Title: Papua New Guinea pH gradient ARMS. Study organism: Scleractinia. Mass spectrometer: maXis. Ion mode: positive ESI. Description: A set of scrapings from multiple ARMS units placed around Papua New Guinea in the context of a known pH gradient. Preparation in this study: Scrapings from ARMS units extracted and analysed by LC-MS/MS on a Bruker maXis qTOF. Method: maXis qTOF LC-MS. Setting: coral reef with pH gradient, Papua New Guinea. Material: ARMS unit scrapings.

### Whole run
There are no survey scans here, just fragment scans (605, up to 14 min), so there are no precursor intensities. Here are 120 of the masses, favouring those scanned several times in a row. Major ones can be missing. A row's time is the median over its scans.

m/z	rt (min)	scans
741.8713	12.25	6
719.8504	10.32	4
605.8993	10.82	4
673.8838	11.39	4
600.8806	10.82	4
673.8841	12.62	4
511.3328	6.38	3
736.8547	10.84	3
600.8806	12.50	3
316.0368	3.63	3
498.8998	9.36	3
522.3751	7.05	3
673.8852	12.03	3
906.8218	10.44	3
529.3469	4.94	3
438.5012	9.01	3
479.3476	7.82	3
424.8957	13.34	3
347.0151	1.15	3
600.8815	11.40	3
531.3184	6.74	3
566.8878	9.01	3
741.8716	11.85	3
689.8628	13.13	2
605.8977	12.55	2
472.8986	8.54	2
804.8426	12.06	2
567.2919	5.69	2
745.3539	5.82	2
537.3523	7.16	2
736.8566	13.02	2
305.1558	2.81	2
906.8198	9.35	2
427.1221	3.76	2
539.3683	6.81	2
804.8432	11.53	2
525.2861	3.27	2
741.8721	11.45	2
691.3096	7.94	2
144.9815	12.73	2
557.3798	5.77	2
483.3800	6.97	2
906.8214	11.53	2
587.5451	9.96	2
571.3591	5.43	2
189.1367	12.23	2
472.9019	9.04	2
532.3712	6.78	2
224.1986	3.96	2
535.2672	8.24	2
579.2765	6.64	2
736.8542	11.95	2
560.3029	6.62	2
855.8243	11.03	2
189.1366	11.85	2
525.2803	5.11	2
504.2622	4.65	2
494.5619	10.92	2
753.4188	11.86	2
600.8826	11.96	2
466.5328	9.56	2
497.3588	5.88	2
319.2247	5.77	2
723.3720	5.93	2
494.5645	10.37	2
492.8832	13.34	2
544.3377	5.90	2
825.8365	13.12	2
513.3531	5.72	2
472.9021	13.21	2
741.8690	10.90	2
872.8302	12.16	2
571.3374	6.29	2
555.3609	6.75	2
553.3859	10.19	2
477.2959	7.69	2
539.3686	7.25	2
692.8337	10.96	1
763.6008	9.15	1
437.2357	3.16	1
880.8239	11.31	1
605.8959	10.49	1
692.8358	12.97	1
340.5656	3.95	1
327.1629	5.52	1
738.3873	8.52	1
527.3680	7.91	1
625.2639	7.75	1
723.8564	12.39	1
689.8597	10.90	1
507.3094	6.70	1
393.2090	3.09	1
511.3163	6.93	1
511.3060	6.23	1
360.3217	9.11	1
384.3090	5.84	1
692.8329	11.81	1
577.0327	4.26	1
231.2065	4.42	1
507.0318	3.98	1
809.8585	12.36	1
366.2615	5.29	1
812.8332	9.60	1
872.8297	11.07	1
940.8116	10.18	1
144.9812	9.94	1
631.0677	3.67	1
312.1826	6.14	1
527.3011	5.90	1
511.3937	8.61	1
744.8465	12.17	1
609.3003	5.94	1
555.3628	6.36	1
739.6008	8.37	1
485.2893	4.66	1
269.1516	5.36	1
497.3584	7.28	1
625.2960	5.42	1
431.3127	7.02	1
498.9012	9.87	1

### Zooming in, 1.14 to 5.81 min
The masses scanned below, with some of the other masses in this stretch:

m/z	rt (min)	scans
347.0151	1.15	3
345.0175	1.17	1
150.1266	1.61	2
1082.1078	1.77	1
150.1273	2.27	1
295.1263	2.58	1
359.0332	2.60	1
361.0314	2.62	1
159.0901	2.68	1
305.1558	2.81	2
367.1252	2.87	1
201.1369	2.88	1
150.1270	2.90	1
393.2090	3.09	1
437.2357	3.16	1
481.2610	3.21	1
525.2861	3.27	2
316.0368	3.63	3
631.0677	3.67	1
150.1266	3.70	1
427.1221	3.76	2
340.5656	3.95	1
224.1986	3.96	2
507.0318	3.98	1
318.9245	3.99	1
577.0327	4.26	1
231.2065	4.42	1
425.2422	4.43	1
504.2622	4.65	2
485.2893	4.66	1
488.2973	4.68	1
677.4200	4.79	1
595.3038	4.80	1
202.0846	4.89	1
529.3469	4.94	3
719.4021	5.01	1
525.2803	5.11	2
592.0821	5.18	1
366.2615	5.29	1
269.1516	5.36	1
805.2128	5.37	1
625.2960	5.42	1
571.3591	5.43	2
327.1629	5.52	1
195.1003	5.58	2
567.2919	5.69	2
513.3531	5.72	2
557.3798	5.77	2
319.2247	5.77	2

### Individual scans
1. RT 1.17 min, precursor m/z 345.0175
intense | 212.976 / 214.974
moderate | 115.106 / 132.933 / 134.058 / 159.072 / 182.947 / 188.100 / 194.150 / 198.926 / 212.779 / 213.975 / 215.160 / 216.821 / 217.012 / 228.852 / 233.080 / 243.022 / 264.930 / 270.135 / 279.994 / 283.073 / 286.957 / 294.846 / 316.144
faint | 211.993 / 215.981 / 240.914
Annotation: Tentatively Nc1ncnc2c1c(Br)cn2C1OC(CO)C(O)C1O (C11H13BrN4O4, [M+H]+). Much of the strong signal is not assigned to this ion.

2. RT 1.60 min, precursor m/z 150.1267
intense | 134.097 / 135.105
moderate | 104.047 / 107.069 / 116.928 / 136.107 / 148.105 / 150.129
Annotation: Tentative composition C10H16N+. A better scan would help confirm this.
Assigned peaks:
- 134.097 = C9H12N+ (CH4 lost)
- 150.129 = C10H16N+ (precursor)

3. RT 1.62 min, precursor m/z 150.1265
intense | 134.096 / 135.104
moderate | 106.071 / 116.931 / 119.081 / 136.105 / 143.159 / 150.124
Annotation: Tentative composition C10H16N+. A better scan would help confirm this.
Assigned peaks:
- 134.096 = C9H12N+ (CH4 lost)

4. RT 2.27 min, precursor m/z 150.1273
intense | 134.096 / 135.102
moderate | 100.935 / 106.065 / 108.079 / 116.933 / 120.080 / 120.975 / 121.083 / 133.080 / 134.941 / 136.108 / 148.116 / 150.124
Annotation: Tentative composition C10H16N+. A better scan would help confirm this.
Assigned peaks:
- 106.065 = C7H8N+ (C3H8 lost)
- 108.079 = C7H10N+ (C3H6 lost)
- 120.080 = C8H10N+ (C2H6 lost)
- 134.096 = C9H12N+ (CH4 lost)

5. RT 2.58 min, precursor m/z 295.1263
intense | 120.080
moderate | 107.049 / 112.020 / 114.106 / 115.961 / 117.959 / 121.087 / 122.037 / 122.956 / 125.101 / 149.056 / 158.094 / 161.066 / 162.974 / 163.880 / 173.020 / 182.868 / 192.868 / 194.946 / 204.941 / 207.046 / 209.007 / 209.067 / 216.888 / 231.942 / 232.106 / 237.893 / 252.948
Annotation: Tentative composition C14H19N2O5+. A better scan would help confirm this. Much of the strong signal is not assigned to this ion.

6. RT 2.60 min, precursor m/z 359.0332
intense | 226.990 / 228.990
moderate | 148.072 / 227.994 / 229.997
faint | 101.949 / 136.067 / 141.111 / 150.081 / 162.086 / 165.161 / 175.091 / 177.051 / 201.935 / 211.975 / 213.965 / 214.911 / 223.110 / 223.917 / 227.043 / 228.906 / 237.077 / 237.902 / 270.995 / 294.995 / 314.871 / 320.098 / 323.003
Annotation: Tentative composition C12H16BrN4O4+. A better scan would help confirm this.
Chance of each structure for C12H15BrN4O4 [M+H]+:
- CNc1ncnc2c1c(Br)cn2C1OC(CO)C(O)C1O: 0.25
- none of these: 0.75

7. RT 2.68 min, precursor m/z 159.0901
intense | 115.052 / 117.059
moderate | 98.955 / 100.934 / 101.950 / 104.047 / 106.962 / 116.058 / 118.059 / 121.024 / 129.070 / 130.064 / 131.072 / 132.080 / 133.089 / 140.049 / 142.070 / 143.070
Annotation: Likely formula C10H10N2 ([M+H]+, ion C10H11N2+).
Chance of each structure for C10H10N2 [M+H]+:
- 1,5-Naphthalenediamine, Nc1cccc2c(N)cccc12: 0.11
- 2-methyl-8-quinolinamine, Cc1ccc2cccc(N)c2n1: 0.03
- none of these: 0.86
Assigned peaks:
- 104.047 = C7H6N+ (C3H5N lost)
- 115.052 = C9H7+ (CH4N2 lost)
- 130.064 = C9H8N+ (CH3N lost)
- 132.080 = C9H10N+ (HCN lost)

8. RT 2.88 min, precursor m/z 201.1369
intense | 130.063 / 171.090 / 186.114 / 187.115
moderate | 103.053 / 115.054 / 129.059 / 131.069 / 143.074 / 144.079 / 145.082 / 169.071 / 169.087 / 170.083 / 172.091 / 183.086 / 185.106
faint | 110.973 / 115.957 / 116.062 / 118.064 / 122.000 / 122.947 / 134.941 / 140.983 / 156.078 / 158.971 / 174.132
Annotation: Tentative composition C13H17N2+.
Assigned peaks:
- 103.053 = C8H7+ (C5H10N2 lost)
- 115.054 = C9H7+ (C4H10N2 lost)
- 118.064 = C8H8N+ (C5H9N lost)
- 130.063 = C9H8N+ (C4H9N lost)
- 144.079 = C10H10N+ (C3H7N lost)
- 171.090 = C11H11N2+ (C2H6 lost)
- 185.106 = C12H13N2+ (CH4 lost)

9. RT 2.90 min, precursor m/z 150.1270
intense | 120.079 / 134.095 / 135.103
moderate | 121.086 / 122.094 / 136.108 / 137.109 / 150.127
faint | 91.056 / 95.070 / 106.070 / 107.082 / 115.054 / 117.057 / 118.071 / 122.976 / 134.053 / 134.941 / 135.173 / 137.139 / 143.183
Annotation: Tentative composition C10H16N+. A better scan would help confirm this.
Assigned peaks:
- 120.079 = C8H10N+ (C2H6 lost)
- 134.095 = C9H12N+ (CH4 lost)
- 150.127 = C10H16N+ (precursor)

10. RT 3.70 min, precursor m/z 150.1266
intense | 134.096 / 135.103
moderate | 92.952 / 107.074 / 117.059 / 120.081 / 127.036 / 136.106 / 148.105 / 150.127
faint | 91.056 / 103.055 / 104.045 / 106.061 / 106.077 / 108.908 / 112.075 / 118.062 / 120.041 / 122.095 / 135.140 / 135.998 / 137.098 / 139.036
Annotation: Tentative composition C10H16N+. A better scan would help confirm this.
Assigned peaks:
- 120.081 = C8H10N+ (C2H6 lost)
- 122.095 = C8H12N+ (C2H4 lost)
- 134.096 = C9H12N+ (CH4 lost)
- 150.127 = C10H16N+ (precursor)

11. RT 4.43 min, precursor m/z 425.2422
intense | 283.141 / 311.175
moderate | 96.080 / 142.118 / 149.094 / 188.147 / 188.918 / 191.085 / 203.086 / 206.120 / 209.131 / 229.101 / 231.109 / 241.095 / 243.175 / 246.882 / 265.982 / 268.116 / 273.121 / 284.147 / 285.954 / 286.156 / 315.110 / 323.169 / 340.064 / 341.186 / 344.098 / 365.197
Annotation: Likely formula C25H32N2O4 ([M+H]+, ion C25H33N2O4+). A better scan would help confirm this.
Assigned peaks:
- 96.080 = C6H10N+
- 149.094 = C10H13O+
- 191.085 = C15H11+
- 203.086 = C16H11+
- 209.131 = C16H17+
- 229.101 = C18H13+
- 241.095 = C14H13N2O2+
- 243.175 = C17H23O+
- 273.121 = C15H17N2O3+
- 283.141 = C17H19N2O2+

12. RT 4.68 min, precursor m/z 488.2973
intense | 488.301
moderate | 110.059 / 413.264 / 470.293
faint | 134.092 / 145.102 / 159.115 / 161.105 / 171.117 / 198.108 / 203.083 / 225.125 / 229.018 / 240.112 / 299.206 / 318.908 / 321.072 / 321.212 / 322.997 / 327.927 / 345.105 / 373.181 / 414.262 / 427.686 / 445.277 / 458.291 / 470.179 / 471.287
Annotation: Tentative composition C26H43NNaO6+. A better scan would help confirm this.
Assigned peaks:
- 110.059 = C6H8NO+
- 134.092 = C7H13NNa+
- 145.102 = C11H13+
- 171.117 = C13H15+
- 198.108 = C8H17NNaO3+
- 413.264 = C24H38NaO4+ (C2H5NO2 lost)
- 458.291 = C25H41NNaO5+ (CH2O lost)
- 488.301 = C26H43NNaO6+ (precursor)

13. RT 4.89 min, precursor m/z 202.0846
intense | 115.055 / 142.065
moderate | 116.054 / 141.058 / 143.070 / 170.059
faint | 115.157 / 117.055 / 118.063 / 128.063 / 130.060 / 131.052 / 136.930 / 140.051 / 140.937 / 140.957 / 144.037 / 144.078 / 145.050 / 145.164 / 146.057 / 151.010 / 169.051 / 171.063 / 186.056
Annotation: Likely formula C12H11NO2 ([M+H]+, ion C12H12NO2+).
Assigned peaks:
- 115.055 = C9H7+ (C3H5NO2 lost)
- 140.051 = C10H6N+ (C2H6O2 lost)
- 142.065 = C10H8N+ (C2H4O2 lost)
- 170.059 = C11H8NO+ (CH4O lost)

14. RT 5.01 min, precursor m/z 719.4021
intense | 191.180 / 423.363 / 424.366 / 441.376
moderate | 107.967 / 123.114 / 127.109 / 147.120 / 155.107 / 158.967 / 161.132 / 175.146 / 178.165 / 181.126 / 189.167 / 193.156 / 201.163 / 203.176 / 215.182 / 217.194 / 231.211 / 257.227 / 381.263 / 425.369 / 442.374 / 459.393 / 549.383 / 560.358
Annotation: Tentative composition C36H63O12S+.
Chance of each structure for C36H62O12S [M+H]+:
- CC(C)(O)C1CCC2(CO)C(O)CC3(C)C(CCC4C5(C)CCC(OC6OC(CO)C(O)C(O)C6OS(=O)(=O)O)C(C)(C)C5CCC43C)C12: 0.20
- CC(C)=CCCC(C)(O)C1CCC2(C)C1C(O)CC1C3(C)CCC(OC4OC(COS(=O)(=O)O)C(O)C(O)C4O)C(C)(C)C3C(O)CC12C: 0.12
- CC(C)=CCCC(C)(O)C1CCC2(C)C1C(OS(=O)(=O)O)CC1C3(C)CCC(OC4OC(CO)C(O)C(O)C4O)C(C)(C)C3C(O)CC12C: 0.06
- none of these: 0.62
Assigned peaks:
- 127.109 = C8H15O+
- 147.120 = C8H19S+
- 155.107 = C9H15O2+
- 161.132 = C12H17+
- 175.146 = C13H19+
- 189.167 = C11H25S+
- 191.180 = C14H23+
- 193.156 = C13H21O+
- 201.163 = C15H21+
- 215.182 = C13H27S+
- 217.194 = C16H25+
- 459.393 = C34H51+

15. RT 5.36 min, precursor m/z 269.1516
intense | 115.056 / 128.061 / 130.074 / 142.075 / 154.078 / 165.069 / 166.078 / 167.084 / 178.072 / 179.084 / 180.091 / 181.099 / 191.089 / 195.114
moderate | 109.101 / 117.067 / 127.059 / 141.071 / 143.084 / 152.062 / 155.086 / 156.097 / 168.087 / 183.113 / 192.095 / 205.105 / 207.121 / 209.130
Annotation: Tentative composition C18H21O2+.
Assigned peaks:
- 109.101 = C8H13+
- 115.056 = C9H7+
- 141.071 = C11H9+
- 143.084 = C11H11+
- 155.086 = C12H11+
- 165.069 = C13H9+
- 167.084 = C13H11+
- 179.084 = C14H11+ (C4H10O2 lost)
- 181.099 = C14H13+ (C4H8O2 lost)
- 195.114 = C15H15+ (C3H6O2 lost)
- 209.130 = C16H17+ (C2H4O2 lost)

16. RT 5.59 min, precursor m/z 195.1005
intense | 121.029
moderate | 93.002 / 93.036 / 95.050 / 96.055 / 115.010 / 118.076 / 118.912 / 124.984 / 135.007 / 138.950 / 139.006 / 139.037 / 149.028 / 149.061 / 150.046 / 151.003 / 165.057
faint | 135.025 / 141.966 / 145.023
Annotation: Likely formula C11H14O3 ([M+H]+, ion C11H15O3+). A better scan would help confirm this.
Chance of each structure for C11H14O3 [M+H]+:
- Isobutyl salicylate, CC(C)COC(=O)c1ccccc1O: 0.26
- Butyl salicylate, CCCCOC(=O)c1ccccc1O: 0.06
- none of these: 0.68
Assigned peaks:
- 95.050 = C6H7O+
- 121.029 = C7H5O2+ (C4H10O lost)
- 139.037 = C7H7O3+ (C4H8 lost)
- 149.061 = C9H9O2+ (C2H6O lost)

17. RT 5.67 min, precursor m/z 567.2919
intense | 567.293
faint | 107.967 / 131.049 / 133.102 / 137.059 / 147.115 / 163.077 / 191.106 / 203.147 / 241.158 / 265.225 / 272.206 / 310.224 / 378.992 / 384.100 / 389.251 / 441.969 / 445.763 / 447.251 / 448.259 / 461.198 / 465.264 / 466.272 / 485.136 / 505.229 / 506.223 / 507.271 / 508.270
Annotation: Tentative composition C31H44NaO8+.
Chance of each structure for C31H44O8 [M+Na]+:
- C=C(C)C1CC(OC(C)=O)C2(C)C3=CCC(C4COC(=O)C4)C3(C)CCC2C1(C)C(CC(=O)OC)OC(C)=O: 0.13
- CC(=O)OC1CC2C(C3(C)C=CC(=O)O3)CCC2(C)C2(C)CCC3C(C)(C)OC(=O)CC(OC(C)=O)C3(C)C12: 0.05
- none of these: 0.82
Assigned peaks:
- 131.049 = C9H7O+
- 133.102 = C10H13+
- 507.271 = C29H40NaO6+ (C2H4O2 lost)
- 567.293 = C31H44NaO8+ (precursor)

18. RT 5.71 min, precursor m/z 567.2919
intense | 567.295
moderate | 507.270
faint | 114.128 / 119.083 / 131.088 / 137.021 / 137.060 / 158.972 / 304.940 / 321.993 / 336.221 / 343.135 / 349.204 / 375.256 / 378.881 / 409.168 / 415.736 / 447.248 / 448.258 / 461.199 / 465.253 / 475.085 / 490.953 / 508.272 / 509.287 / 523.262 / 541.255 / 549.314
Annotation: Tentative composition C31H44NaO8+.

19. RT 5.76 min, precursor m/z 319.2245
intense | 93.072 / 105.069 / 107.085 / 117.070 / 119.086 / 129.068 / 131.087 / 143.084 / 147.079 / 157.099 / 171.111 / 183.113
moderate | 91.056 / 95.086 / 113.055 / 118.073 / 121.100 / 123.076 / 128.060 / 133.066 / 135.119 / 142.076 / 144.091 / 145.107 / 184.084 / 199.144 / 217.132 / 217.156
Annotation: Likely formula C20H30O3 ([M+H]+, ion C20H31O3+).

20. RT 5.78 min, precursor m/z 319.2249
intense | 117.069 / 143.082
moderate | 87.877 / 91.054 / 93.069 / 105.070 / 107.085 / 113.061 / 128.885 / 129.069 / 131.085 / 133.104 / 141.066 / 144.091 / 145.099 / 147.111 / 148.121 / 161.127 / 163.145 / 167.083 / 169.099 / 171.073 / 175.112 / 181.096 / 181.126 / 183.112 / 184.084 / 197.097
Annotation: Tentative composition C20H31O3+. A better scan would help confirm this. Much of the strong signal is not assigned to this ion.

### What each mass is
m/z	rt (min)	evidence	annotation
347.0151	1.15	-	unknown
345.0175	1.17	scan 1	tentatively Nc1ncnc2c1c(Br)cn2C1OC(CO)C(O)C1O, C11H13BrN4O4 [M+H]+ (the spectrum may be mixed)
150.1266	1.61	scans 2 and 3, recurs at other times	tentatively C10H16N+ (perhaps background, or a peak's tail)
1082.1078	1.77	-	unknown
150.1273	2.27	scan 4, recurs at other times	tentatively C10H16N+ (perhaps background, or a peak's tail)
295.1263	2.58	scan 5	tentatively C14H19N2O5+ (the spectrum may be mixed)
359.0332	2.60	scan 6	tentatively C12H16BrN4O4+
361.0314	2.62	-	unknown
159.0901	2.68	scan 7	probably C10H10N2 [M+H]+
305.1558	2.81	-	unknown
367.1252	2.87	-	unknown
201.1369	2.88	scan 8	tentatively C13H17N2+
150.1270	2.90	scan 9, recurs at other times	tentatively C10H16N+ (perhaps background, or a peak's tail)
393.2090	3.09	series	likely an ethoxylated polymer, one of a series 44.026 Da apart in neutral mass
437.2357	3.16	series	likely an ethoxylated polymer, one of a series 44.026 Da apart in neutral mass
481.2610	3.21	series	likely an ethoxylated polymer, one of a series 44.026 Da apart in neutral mass
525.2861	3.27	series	likely an ethoxylated polymer, one of a series 44.026 Da apart in neutral mass
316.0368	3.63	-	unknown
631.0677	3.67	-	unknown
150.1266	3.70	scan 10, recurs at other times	tentatively C10H16N+ (perhaps background, or a peak's tail)
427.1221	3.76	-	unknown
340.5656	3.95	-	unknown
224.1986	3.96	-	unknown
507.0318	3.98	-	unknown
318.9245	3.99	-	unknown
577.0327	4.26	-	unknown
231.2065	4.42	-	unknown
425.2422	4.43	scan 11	probably C25H32N2O4 [M+H]+
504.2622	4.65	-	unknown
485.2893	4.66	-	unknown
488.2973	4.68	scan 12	tentatively C26H43NNaO6+
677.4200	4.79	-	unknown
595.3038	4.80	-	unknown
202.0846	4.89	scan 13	probably C12H11NO2 [M+H]+
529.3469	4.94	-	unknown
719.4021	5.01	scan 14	tentatively C36H63O12S+
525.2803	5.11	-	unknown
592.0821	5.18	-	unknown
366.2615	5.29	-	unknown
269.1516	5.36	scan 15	tentatively C18H21O2+
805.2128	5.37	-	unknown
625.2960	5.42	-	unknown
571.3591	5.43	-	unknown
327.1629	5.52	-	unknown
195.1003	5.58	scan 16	probably C11H14O3 [M+H]+
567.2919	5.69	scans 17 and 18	tentatively C31H44NaO8+
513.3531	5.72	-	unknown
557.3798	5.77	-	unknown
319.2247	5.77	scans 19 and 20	probably C20H30O3 [M+H]+